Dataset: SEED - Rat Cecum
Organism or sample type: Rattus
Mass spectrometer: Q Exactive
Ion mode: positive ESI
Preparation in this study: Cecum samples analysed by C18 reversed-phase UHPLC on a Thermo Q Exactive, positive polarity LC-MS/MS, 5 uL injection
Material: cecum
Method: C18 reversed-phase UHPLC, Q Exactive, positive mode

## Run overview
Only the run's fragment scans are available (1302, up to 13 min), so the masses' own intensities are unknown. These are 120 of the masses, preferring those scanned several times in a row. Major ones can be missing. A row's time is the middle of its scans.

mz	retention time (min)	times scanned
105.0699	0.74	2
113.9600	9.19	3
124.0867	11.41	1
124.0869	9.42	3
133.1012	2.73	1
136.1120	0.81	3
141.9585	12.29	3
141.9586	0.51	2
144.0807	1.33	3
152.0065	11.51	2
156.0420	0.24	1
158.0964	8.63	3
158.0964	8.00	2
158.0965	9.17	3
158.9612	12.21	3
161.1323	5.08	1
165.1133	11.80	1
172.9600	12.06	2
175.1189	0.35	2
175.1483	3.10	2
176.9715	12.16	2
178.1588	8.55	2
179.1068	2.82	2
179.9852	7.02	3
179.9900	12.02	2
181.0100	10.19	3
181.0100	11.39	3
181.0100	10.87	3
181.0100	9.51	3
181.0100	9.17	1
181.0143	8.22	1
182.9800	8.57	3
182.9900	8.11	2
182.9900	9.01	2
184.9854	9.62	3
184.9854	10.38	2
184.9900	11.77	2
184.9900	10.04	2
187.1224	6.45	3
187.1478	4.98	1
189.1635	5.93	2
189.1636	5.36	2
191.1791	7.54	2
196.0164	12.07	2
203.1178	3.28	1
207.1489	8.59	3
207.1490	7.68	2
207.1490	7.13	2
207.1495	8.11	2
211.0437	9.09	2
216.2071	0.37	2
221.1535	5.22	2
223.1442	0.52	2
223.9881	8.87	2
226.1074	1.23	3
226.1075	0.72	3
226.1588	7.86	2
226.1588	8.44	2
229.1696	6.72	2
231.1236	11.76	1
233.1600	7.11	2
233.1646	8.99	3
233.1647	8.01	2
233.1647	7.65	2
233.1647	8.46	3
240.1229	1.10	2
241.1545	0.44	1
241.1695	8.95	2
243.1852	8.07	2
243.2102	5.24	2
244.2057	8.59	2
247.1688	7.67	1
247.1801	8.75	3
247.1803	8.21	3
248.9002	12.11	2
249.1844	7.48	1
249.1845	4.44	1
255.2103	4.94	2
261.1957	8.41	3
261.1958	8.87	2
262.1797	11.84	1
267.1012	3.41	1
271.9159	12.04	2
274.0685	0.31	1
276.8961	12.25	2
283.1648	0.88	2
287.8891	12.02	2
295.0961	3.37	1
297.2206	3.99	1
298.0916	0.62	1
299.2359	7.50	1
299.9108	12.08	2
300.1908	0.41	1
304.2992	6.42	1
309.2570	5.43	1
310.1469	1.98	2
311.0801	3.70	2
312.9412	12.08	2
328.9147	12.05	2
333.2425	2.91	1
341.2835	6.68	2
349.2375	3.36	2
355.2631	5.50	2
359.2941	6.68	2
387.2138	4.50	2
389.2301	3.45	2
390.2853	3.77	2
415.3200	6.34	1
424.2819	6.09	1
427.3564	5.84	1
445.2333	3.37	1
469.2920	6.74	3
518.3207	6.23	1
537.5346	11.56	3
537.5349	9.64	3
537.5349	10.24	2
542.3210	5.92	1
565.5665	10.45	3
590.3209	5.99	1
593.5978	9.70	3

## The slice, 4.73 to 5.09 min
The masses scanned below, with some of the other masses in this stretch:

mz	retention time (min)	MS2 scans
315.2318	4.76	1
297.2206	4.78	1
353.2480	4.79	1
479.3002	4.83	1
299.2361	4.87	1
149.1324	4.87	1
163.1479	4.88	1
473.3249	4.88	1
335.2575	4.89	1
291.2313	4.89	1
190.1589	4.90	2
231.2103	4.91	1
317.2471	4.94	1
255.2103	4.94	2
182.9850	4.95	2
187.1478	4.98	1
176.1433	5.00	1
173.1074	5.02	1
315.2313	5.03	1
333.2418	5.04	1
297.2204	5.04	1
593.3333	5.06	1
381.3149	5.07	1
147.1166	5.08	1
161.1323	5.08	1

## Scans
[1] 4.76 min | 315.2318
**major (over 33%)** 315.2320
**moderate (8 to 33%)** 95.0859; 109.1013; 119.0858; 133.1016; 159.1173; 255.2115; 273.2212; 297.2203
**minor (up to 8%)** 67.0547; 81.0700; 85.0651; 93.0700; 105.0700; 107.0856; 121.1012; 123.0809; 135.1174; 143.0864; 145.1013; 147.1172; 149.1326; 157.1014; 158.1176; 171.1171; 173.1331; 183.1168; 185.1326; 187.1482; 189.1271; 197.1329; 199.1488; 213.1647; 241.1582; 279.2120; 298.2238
Ion formula C21H31O2+; adduct and structure open. Confidence 1.00.
Chance of each structure:
- 5beta-pregn-11-ene-3,20-dione, CC(=O)C1CCC2C3CCC4CC(=O)CCC4(C)C3C=CC12C as [M+H]+ 0.37
- 5beta-dihydrodeoxycorticosterone, CC12CCC(=O)CC1CCC1C2CCC2(C)C(C(=O)CO)CCC12 as [M+H-H2O]+ 0.04
- none of these 0.59
Peak assignments:
- 67.0547: C5H7+
- 81.0700: C6H9+
- 85.0651: C5H9O+
- 93.0700: C7H9+
- 95.0859: C7H11+
- 105.0700: C8H9+
- 107.0856: C8H11+
- 109.1013: C8H13+
- 119.0858: C9H11+
- 121.1012: C9H13+
- 123.0809: C8H11O+
- 133.1016: C10H13+
- 135.1174: C10H15+
- 143.0864: C11H11+
- 145.1013: C11H13+
- 147.1172: C11H15+
- 149.1326: C11H17+
- 157.1014: C12H13+
- 159.1173: C12H15+
- 171.1171: C13H15+
- 173.1331: C13H17+
- 183.1168: C14H15+
- 185.1326: C14H17+
- 187.1482: C14H19+
- 189.1271: C13H17O+
- 197.1329: C15H17+
- 199.1488: C15H19+
- 213.1647: C16H21+
- 241.1582: C17H21O+ (C4H10O lost)
- 255.2115: C19H27+ (C2H4O2 lost)
- 273.2212: C19H29O+ (C2H2O lost)
- 297.2203: C21H29O+ (H2O lost)
- 315.2320: C21H31O2+ (precursor)

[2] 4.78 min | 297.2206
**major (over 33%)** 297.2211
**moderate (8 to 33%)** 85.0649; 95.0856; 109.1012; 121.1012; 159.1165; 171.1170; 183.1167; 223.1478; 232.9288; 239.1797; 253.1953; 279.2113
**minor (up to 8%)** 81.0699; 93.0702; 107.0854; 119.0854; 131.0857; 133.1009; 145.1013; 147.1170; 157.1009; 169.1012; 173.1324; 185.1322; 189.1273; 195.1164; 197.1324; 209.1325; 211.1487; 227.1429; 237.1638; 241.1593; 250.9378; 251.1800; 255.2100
Ion formula C21H29O+; adduct and structure open. Confidence 0.96.
Peak assignments:
- 81.0699: C6H9+
- 85.0649: C5H9O+
- 93.0702: C7H9+
- 95.0856: C7H11+
- 107.0854: C8H11+
- 109.1012: C8H13+
- 119.0854: C9H11+
- 121.1012: C9H13+
- 131.0857: C10H11+
- 133.1009: C10H13+
- 145.1013: C11H13+
- 147.1170: C11H15+
- 157.1009: C12H13+
- 159.1165: C12H15+
- 169.1012: C13H13+
- 171.1170: C13H15+
- 173.1324: C13H17+
- 183.1167: C14H15+
- 185.1322: C14H17+
- 189.1273: C13H17O+
- 195.1164: C15H15+
- 197.1324: C15H17+
- 209.1325: C16H17+ (C5H12O lost)
- 211.1487: C16H19+ (C5H10O lost)
- 223.1478: C17H19+ (C4H10O lost)
- 227.1429: C16H19O+ (C5H10 lost)
- 237.1638: C18H21+ (C3H8O lost)
- 239.1797: C18H23+ (C3H6O lost)
- 241.1593: C17H21O+ (C4H8 lost)
- 251.1800: C19H23+ (C2H6O lost)
- 253.1953: C19H25+ (C2H4O lost)
- 255.2100: C19H27+ (C2H2O lost)
- 279.2113: C21H27+ (H2O lost)
- 297.2211: C21H29O+ (precursor)

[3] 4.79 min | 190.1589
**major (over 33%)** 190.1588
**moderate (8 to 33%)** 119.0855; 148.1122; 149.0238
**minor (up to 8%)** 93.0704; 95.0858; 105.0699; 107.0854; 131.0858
Ion formula C13H20N+; adduct and structure open. Confidence 0.95.
Peak assignments:
- 93.0704: C7H9+ (C6H11N lost)
- 95.0858: C7H11+ (C6H9N lost)
- 105.0699: C8H9+ (C5H11N lost)
- 107.0854: C8H11+ (C5H9N lost)
- 119.0855: C9H11+ (C4H9N lost)
- 131.0858: C10H11+ (C3H9N lost)
- 148.1122: C10H14N+ (C3H6 lost)
- 190.1588: C13H20N+ (precursor)

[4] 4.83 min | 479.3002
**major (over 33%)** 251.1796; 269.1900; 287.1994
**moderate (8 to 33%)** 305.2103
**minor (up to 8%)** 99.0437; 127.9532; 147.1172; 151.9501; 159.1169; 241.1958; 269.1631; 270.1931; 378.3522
Likely formula C27H42O7 ([M+H]+, ion C27H43O7+). Confidence 0.98.
Peak assignments:
- 99.0437: C5H7O2+
- 147.1172: C11H15+
- 159.1169: C12H15+
- 241.1958: C18H25+
- 251.1796: C19H23+
- 269.1900: C19H25O+
- 287.1994: C19H27O2+
- 305.2103: C19H29O3+

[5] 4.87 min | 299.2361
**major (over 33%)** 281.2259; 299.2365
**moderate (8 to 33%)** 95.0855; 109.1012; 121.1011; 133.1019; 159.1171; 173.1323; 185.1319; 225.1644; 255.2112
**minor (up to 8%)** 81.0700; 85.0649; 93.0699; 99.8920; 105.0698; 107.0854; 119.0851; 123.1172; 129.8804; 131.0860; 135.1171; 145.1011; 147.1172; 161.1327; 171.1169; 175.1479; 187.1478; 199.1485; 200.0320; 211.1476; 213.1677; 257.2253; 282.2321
Ion formula C21H31O+; adduct and structure open. Confidence 1.00.
Peak assignments:
- 81.0700: C6H9+
- 85.0649: C5H9O+
- 93.0699: C7H9+
- 95.0855: C7H11+
- 105.0698: C8H9+
- 107.0854: C8H11+
- 109.1012: C8H13+
- 119.0851: C9H11+
- 121.1011: C9H13+
- 123.1172: C9H15+
- 131.0860: C10H11+
- 133.1019: C10H13+
- 135.1171: C10H15+
- 145.1011: C11H13+
- 147.1172: C11H15+
- 159.1171: C12H15+
- 161.1327: C12H17+
- 171.1169: C13H15+
- 173.1323: C13H17+
- 175.1479: C13H19+
- 185.1319: C14H17+
- 187.1478: C14H19+
- 199.1485: C15H19+
- 211.1476: C16H19+ (C5H12O lost)
- 225.1644: C17H21+ (C4H10O lost)
- 255.2112: C19H27+ (C2H4O lost)
- 257.2253: C19H29+ (C2H2O lost)
- 281.2259: C21H29+ (H2O lost)
- 299.2365: C21H31O+ (precursor)

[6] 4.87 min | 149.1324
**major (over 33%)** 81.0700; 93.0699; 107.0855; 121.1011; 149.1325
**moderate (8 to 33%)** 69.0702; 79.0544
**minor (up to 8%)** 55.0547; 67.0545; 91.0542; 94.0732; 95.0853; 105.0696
Ion formula C11H17+; adduct and structure open. Confidence 1.00.
Peak assignments:
- 55.0547: C4H7+ (C7H10 lost)
- 67.0545: C5H7+ (C6H10 lost)
- 69.0702: C5H9+ (C6H8 lost)
- 79.0544: C6H7+ (C5H10 lost)
- 81.0700: C6H9+ (C5H8 lost)
- 91.0542: C7H7+ (C4H10 lost)
- 93.0699: C7H9+ (C4H8 lost)
- 95.0853: C7H11+ (C4H6 lost)
- 107.0855: C8H11+ (C3H6 lost)
- 121.1011: C9H13+ (C2H4 lost)
- 149.1325: C11H17+ (precursor)

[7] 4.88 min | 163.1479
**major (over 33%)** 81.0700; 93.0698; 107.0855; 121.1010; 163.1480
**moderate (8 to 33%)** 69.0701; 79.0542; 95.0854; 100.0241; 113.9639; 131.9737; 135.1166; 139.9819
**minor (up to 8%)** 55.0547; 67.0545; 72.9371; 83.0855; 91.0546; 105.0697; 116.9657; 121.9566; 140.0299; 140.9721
Ion formula C12H19+; adduct and structure open. Confidence 0.99.
Peak assignments:
- 67.0545: C5H7+ (C7H12 lost)
- 69.0701: C5H9+ (C7H10 lost)
- 79.0542: C6H7+ (C6H12 lost)
- 81.0700: C6H9+ (C6H10 lost)
- 83.0855: C6H11+ (C6H8 lost)
- 93.0698: C7H9+ (C5H10 lost)
- 95.0854: C7H11+ (C5H8 lost)
- 107.0855: C8H11+ (C4H8 lost)
- 121.1010: C9H13+ (C3H6 lost)
- 135.1166: C10H15+ (C2H4 lost)
- 163.1480: C12H19+ (precursor)

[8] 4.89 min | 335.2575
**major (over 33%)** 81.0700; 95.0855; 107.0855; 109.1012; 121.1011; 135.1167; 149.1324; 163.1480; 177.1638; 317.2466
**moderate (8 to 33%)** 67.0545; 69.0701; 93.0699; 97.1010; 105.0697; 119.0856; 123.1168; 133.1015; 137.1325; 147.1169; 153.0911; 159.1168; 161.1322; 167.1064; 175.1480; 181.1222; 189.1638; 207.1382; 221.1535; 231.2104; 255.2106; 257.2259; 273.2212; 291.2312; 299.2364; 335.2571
Ion formula C21H35O3+; adduct and structure open. Confidence 1.00.
Peak assignments:
- 67.0545: C5H7+
- 69.0701: C5H9+
- 81.0700: C6H9+
- 93.0699: C7H9+
- 95.0855: C7H11+
- 97.1010: C7H13+
- 105.0697: C8H9+
- 107.0855: C8H11+
- 109.1012: C8H13+
- 119.0856: C9H11+
- 121.1011: C9H13+
- 123.1168: C9H15+
- 133.1015: C10H13+
- 135.1167: C10H15+
- 137.1325: C10H17+
- 147.1169: C11H15+
- 149.1324: C11H17+
- 153.0911: C9H13O2+
- 159.1168: C12H15+
- 161.1322: C12H17+
- 163.1480: C12H19+
- 167.1064: C10H15O2+
- 175.1480: C13H19+
- 177.1638: C13H21+
- 181.1222: C11H17O2+
- 189.1638: C14H21+
- 207.1382: C13H19O2+
- 221.1535: C14H21O2+
- 231.2104: C17H27+
- 255.2106: C19H27+
- 257.2259: C19H29+ (C2H6O3 lost)
- 273.2212: C19H29O+ (C2H6O2 lost)
- 291.2312: C19H31O2+ (C2H4O lost)
- 299.2364: C21H31O+ (2 H2O lost)
- 317.2466: C21H33O2+ (H2O lost)
- 335.2571: C21H35O3+ (precursor)

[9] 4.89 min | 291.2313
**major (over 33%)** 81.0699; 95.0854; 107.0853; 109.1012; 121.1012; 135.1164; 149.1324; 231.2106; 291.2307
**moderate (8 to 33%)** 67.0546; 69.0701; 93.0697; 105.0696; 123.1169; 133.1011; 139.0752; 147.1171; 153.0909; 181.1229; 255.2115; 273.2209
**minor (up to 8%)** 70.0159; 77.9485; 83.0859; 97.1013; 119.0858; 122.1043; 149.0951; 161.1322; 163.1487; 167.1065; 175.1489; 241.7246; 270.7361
Ion formula C19H31O2+; adduct and structure open. Confidence 0.99.
Chance of each structure:
- CC12CCC3C(CCC4CCCCC43C)C1CC(=O)OC2 as [M+H]+ 0.24
- CC1(O)CCC2C(CCC3CCCCC32C)C1CCC(=O)O as [M+H-H2O]+ 0.03
- none of these 0.73
Peak assignments:
- 67.0546: C5H7+
- 69.0701: C5H9+
- 81.0699: C6H9+
- 83.0859: C6H11+
- 93.0697: C7H9+
- 95.0854: C7H11+
- 97.1013: C7H13+
- 105.0696: C8H9+
- 107.0853: C8H11+
- 109.1012: C8H13+
- 119.0858: C9H11+
- 121.1012: C9H13+
- 123.1169: C9H15+
- 133.1011: C10H13+
- 135.1164: C10H15+
- 139.0752: C8H11O2+
- 147.1171: C11H15+
- 149.0951: C10H13O+
- 149.1324: C11H17+
- 153.0909: C9H13O2+
- 161.1322: C12H17+
- 163.1487: C12H19+
- 167.1065: C10H15O2+
- 175.1489: C13H19+
- 181.1229: C11H17O2+
- 231.2106: C17H27+ (C2H4O2 lost)
- 255.2115: C19H27+ (2 H2O lost)
- 273.2209: C19H29O+ (H2O lost)
- 291.2307: C19H31O2+ (precursor)

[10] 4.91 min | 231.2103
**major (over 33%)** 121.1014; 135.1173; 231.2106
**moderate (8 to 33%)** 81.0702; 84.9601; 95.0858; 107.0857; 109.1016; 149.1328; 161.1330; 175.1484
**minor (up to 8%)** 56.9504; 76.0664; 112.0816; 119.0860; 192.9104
Ion formula C17H27+; adduct and structure open. Confidence 1.00.
Peak assignments:
- 81.0702: C6H9+
- 95.0858: C7H11+
- 107.0857: C8H11+
- 109.1016: C8H13+
- 119.0860: C9H11+
- 121.1014: C9H13+
- 135.1173: C10H15+ (C7H12 lost)
- 149.1328: C11H17+ (C6H10 lost)
- 161.1330: C12H17+ (C5H10 lost)
- 175.1484: C13H19+ (C4H8 lost)
- 231.2106: C17H27+ (precursor)

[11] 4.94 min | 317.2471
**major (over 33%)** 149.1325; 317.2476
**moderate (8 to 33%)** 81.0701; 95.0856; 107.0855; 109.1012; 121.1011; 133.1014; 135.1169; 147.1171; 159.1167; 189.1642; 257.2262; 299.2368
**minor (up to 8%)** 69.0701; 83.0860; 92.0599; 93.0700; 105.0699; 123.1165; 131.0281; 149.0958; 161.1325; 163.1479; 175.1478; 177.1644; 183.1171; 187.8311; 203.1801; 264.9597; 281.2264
Ion formula C21H33O2+; adduct and structure open. Confidence 1.00.
Peak assignments:
- 69.0701: C5H9+
- 81.0701: C6H9+
- 83.0860: C6H11+
- 93.0700: C7H9+
- 95.0856: C7H11+
- 105.0699: C8H9+
- 107.0855: C8H11+
- 109.1012: C8H13+
- 121.1011: C9H13+
- 123.1165: C9H15+
- 133.1014: C10H13+
- 135.1169: C10H15+
- 147.1171: C11H15+
- 149.0958: C10H13O+
- 149.1325: C11H17+
- 159.1167: C12H15+
- 161.1325: C12H17+
- 163.1479: C12H19+
- 175.1478: C13H19+
- 177.1644: C13H21+
- 189.1642: C14H21+
- 203.1801: C15H23+
- 257.2262: C19H29+ (C2H4O2 lost)
- 281.2264: C21H29+ (2 H2O lost)
- 299.2368: C21H31O+ (H2O lost)
- 317.2476: C21H33O2+ (precursor)

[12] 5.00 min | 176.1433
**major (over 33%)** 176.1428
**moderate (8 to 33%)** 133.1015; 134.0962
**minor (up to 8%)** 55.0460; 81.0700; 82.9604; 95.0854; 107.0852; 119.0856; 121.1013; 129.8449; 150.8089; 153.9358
Ion formula C12H18N+; adduct and structure open. Confidence 0.99.
Peak assignments:
- 81.0700: C6H9+ (C6H9N lost)
- 95.0854: C7H11+ (C5H7N lost)
- 107.0852: C8H11+ (C4H7N lost)
- 119.0856: C9H11+ (C3H7N lost)
- 121.1013: C9H13+ (C3H5N lost)
- 133.1015: C10H13+ (C2H5N lost)
- 134.0962: C9H12N+ (C3H6 lost)
- 176.1428: C12H18N+ (precursor)

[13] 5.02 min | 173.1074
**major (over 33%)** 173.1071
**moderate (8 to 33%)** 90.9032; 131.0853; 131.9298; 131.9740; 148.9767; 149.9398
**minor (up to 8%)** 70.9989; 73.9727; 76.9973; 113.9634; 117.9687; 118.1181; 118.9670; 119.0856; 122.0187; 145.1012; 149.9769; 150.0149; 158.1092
Likely inorganic or metal-containing ion. This scan alone may not settle the call. Confidence 0.78.

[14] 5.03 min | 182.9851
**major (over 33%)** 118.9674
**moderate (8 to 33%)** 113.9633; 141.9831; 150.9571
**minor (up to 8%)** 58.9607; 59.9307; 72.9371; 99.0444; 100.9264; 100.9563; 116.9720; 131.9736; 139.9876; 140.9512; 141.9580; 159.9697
Likely inorganic or metal-containing ion. Confidence 0.80.

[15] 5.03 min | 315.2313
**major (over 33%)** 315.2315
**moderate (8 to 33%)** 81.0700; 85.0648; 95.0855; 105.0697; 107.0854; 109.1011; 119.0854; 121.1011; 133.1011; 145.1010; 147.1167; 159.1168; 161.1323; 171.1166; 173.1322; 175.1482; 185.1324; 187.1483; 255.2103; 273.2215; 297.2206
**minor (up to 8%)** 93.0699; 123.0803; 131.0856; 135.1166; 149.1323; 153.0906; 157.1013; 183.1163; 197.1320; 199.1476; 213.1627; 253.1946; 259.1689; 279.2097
Ion formula C21H31O2+; adduct and structure open. Confidence 1.00.
Peak assignments:
- 81.0700: C6H9+
- 85.0648: C5H9O+
- 93.0699: C7H9+
- 95.0855: C7H11+
- 105.0697: C8H9+
- 107.0854: C8H11+
- 109.1011: C8H13+
- 119.0854: C9H11+
- 121.1011: C9H13+
- 123.0803: C8H11O+
- 131.0856: C10H11+
- 133.1011: C10H13+
- 135.1166: C10H15+
- 145.1010: C11H13+
- 147.1167: C11H15+
- 149.1323: C11H17+
- 153.0906: C9H13O2+
- 157.1013: C12H13+
- 159.1168: C12H15+
- 161.1323: C12H17+
- 171.1166: C13H15+
- 173.1322: C13H17+
- 175.1482: C13H19+
- 183.1163: C14H15+
- 185.1324: C14H17+
- 187.1483: C14H19+
- 197.1320: C15H17+
- 199.1476: C15H19+
- 213.1627: C16H21+
- 253.1946: C19H25+ (C2H6O2 lost)
- 255.2103: C19H27+ (C2H4O2 lost)
- 259.1689: C17H23O2+ (C4H8 lost)
- 273.2215: C19H29O+ (C2H2O lost)
- 279.2097: C21H27+ (2 H2O lost)
- 297.2206: C21H29O+ (H2O lost)
- 315.2315: C21H31O2+ (precursor)

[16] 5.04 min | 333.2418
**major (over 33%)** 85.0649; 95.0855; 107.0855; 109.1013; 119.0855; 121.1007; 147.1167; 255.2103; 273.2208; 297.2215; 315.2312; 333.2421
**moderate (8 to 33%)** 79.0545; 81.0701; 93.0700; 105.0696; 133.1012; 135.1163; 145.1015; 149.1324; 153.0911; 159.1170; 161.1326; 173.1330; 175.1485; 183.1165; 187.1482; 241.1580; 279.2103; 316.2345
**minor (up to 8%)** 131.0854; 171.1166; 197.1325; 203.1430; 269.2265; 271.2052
Likely formula C21H32O3 ([M+H]+, ion C21H33O3+). Confidence 0.87.
Chance of each structure for C21H32O3 [M+H]+:
- Alfaxalone, CC(=O)C1CCC2C3CCC4CC(O)CCC4(C)C3C(=O)CC12C 0.24
- CC(=O)C1CCC2C3CCC4CCC(O)CC4(C)C3C(=O)CC12C 0.06
- CC(=O)C1CCC2C3CCC4CCCC(O)C4(C)C3C(=O)CC12C 0.05
- CC(=O)C1CCC2C3CCC4CC(O)C(=O)CC4(C)C3CCC12C 0.05
- CC(=O)C1CCC2(C)C(CCC3C4CCC(=O)OC4(C)CCC32)C1 (in silico) 0.03
- none of these 0.57
Peak assignments:
- 79.0545: C6H7+
- 81.0701: C6H9+
- 85.0649: C5H9O+
- 93.0700: C7H9+
- 95.0855: C7H11+
- 105.0696: C8H9+
- 107.0855: C8H11+
- 109.1013: C8H13+
- 119.0855: C9H11+
- 121.1007: C9H13+
- 131.0854: C10H11+
- 133.1012: C10H13+
- 135.1163: C10H15+
- 145.1015: C11H13+
- 147.1167: C11H15+
- 149.1324: C11H17+
- 153.0911: C9H13O2+
- 159.1170: C12H15+
- 161.1326: C12H17+
- 171.1166: C13H15+
- 173.1330: C13H17+
- 175.1485: C13H19+
- 183.1165: C14H15+
- 187.1482: C14H19+
- 203.1430: C14H19O+
- 255.2103: C19H27+ (C2H6O3 lost)
- 269.2265: C20H29+ (CH2O2 + H2O lost)
- 271.2052: C19H27O+ (C2H6O2 lost)
- 273.2208: C19H29O+ (C2H4O2 lost)
- 279.2103: C21H27+ (3 H2O lost)
- 297.2215: C21H29O+ (2 H2O lost)
- 315.2312: C21H31O2+ (H2O lost)
- 333.2421: C21H33O3+ (precursor)

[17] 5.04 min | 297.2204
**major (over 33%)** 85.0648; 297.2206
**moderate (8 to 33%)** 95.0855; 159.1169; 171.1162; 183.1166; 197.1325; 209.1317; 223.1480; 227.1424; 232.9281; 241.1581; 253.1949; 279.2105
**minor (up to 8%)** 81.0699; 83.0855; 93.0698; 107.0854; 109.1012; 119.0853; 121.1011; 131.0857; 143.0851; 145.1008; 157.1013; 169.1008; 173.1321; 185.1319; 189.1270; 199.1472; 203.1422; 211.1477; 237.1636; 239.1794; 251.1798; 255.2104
Elutes with scan 16, and together they fit one molecule, C21H32O3, as [M+H]+ there and [M+H-2H2O]+ here. That would make the ion C21H29O+.
Peak assignments:
- 81.0699: C6H9+
- 83.0855: C6H11+
- 85.0648: C5H9O+
- 93.0698: C7H9+
- 95.0855: C7H11+
- 107.0854: C8H11+
- 109.1012: C8H13+
- 119.0853: C9H11+
- 121.1011: C9H13+
- 131.0857: C10H11+
- 143.0851: C11H11+
- 145.1008: C11H13+
- 157.1013: C12H13+
- 159.1169: C12H15+
- 169.1008: C13H13+
- 171.1162: C13H15+
- 173.1321: C13H17+
- 183.1166: C14H15+
- 185.1319: C14H17+
- 189.1270: C13H17O+
- 197.1325: C15H17+
- 199.1472: C15H19+ (C6H10O lost)
- 203.1422: C14H19O+ (C7H10 lost)
- 209.1317: C16H17+ (C5H12O lost)
- 211.1477: C16H19+ (C5H10O lost)
- 223.1480: C17H19+ (C4H10O lost)
- 227.1424: C16H19O+ (C5H10 lost)
- 237.1636: C18H21+ (C3H8O lost)
- 239.1794: C18H23+ (C3H6O lost)
- 241.1581: C17H21O+ (C4H8 lost)
- 251.1798: C19H23+ (C2H6O lost)
- 253.1949: C19H25+ (C2H4O lost)
- 255.2104: C19H27+ (C2H2O lost)
- 279.2105: C21H27+ (H2O lost)
- 297.2206: C21H29O+ (precursor)

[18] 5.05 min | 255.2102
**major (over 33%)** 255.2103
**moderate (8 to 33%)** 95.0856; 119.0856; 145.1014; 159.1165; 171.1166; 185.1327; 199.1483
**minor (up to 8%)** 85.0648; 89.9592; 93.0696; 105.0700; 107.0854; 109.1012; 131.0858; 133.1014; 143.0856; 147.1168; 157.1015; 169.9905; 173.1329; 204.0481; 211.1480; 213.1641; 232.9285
Ion formula C19H27+; adduct and structure open. Confidence 1.00.
Peak assignments:
- 93.0696: C7H9+
- 95.0856: C7H11+
- 105.0700: C8H9+
- 107.0854: C8H11+
- 109.1012: C8H13+
- 119.0856: C9H11+
- 131.0858: C10H11+
- 133.1014: C10H13+
- 143.0856: C11H11+
- 145.1014: C11H13+
- 147.1168: C11H15+
- 157.1015: C12H13+ (C7H14 lost)
- 159.1165: C12H15+ (C7H12 lost)
- 171.1166: C13H15+ (C6H12 lost)
- 173.1329: C13H17+ (C6H10 lost)
- 185.1327: C14H17+ (C5H10 lost)
- 199.1483: C15H19+ (C4H8 lost)
- 211.1480: C16H19+ (C3H8 lost)
- 213.1641: C16H21+ (C3H6 lost)
- 255.2103: C19H27+ (precursor)

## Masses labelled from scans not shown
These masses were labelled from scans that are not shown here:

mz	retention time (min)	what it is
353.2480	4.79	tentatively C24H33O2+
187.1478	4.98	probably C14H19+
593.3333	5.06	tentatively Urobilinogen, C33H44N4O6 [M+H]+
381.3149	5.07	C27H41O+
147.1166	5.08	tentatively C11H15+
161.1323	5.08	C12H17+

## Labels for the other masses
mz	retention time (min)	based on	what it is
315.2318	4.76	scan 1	C21H31O2+
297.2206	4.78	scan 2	C21H29O+
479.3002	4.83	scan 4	probably C27H42O7 [M+H]+
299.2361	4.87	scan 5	C21H31O+
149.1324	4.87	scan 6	C11H17+
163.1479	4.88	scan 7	C12H19+
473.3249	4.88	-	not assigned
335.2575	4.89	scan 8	C21H35O3+
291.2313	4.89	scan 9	C19H31O2+
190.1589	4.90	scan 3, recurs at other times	C13H20N+ (perhaps background, or a peak's tail)
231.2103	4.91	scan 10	C17H27+
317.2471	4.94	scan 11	C21H33O2+
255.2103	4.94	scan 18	C19H27+
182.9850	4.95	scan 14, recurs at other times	probably an inorganic or metal-containing ion (perhaps background, or a peak's tail)
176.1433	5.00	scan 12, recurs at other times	C12H18N+ (perhaps background, or a peak's tail)
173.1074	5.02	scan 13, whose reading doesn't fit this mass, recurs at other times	not assigned (perhaps background, or a peak's tail)
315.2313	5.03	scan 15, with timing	probably [M+H-H2O]+ of the molecule that gives 333.2418 (C21H32O3)
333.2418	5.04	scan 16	probably C21H32O3 [M+H]+
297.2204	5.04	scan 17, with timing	probably [M+H-2H2O]+ of the molecule that gives 333.2418 (C21H32O3)

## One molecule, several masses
- At 5.04 min, 3 masses probably come from one molecule, C21H32O3: 333.2418 [M+H]+, 315.2313 [M+H-H2O]+ and 297.2204 [M+H-2H2O]+.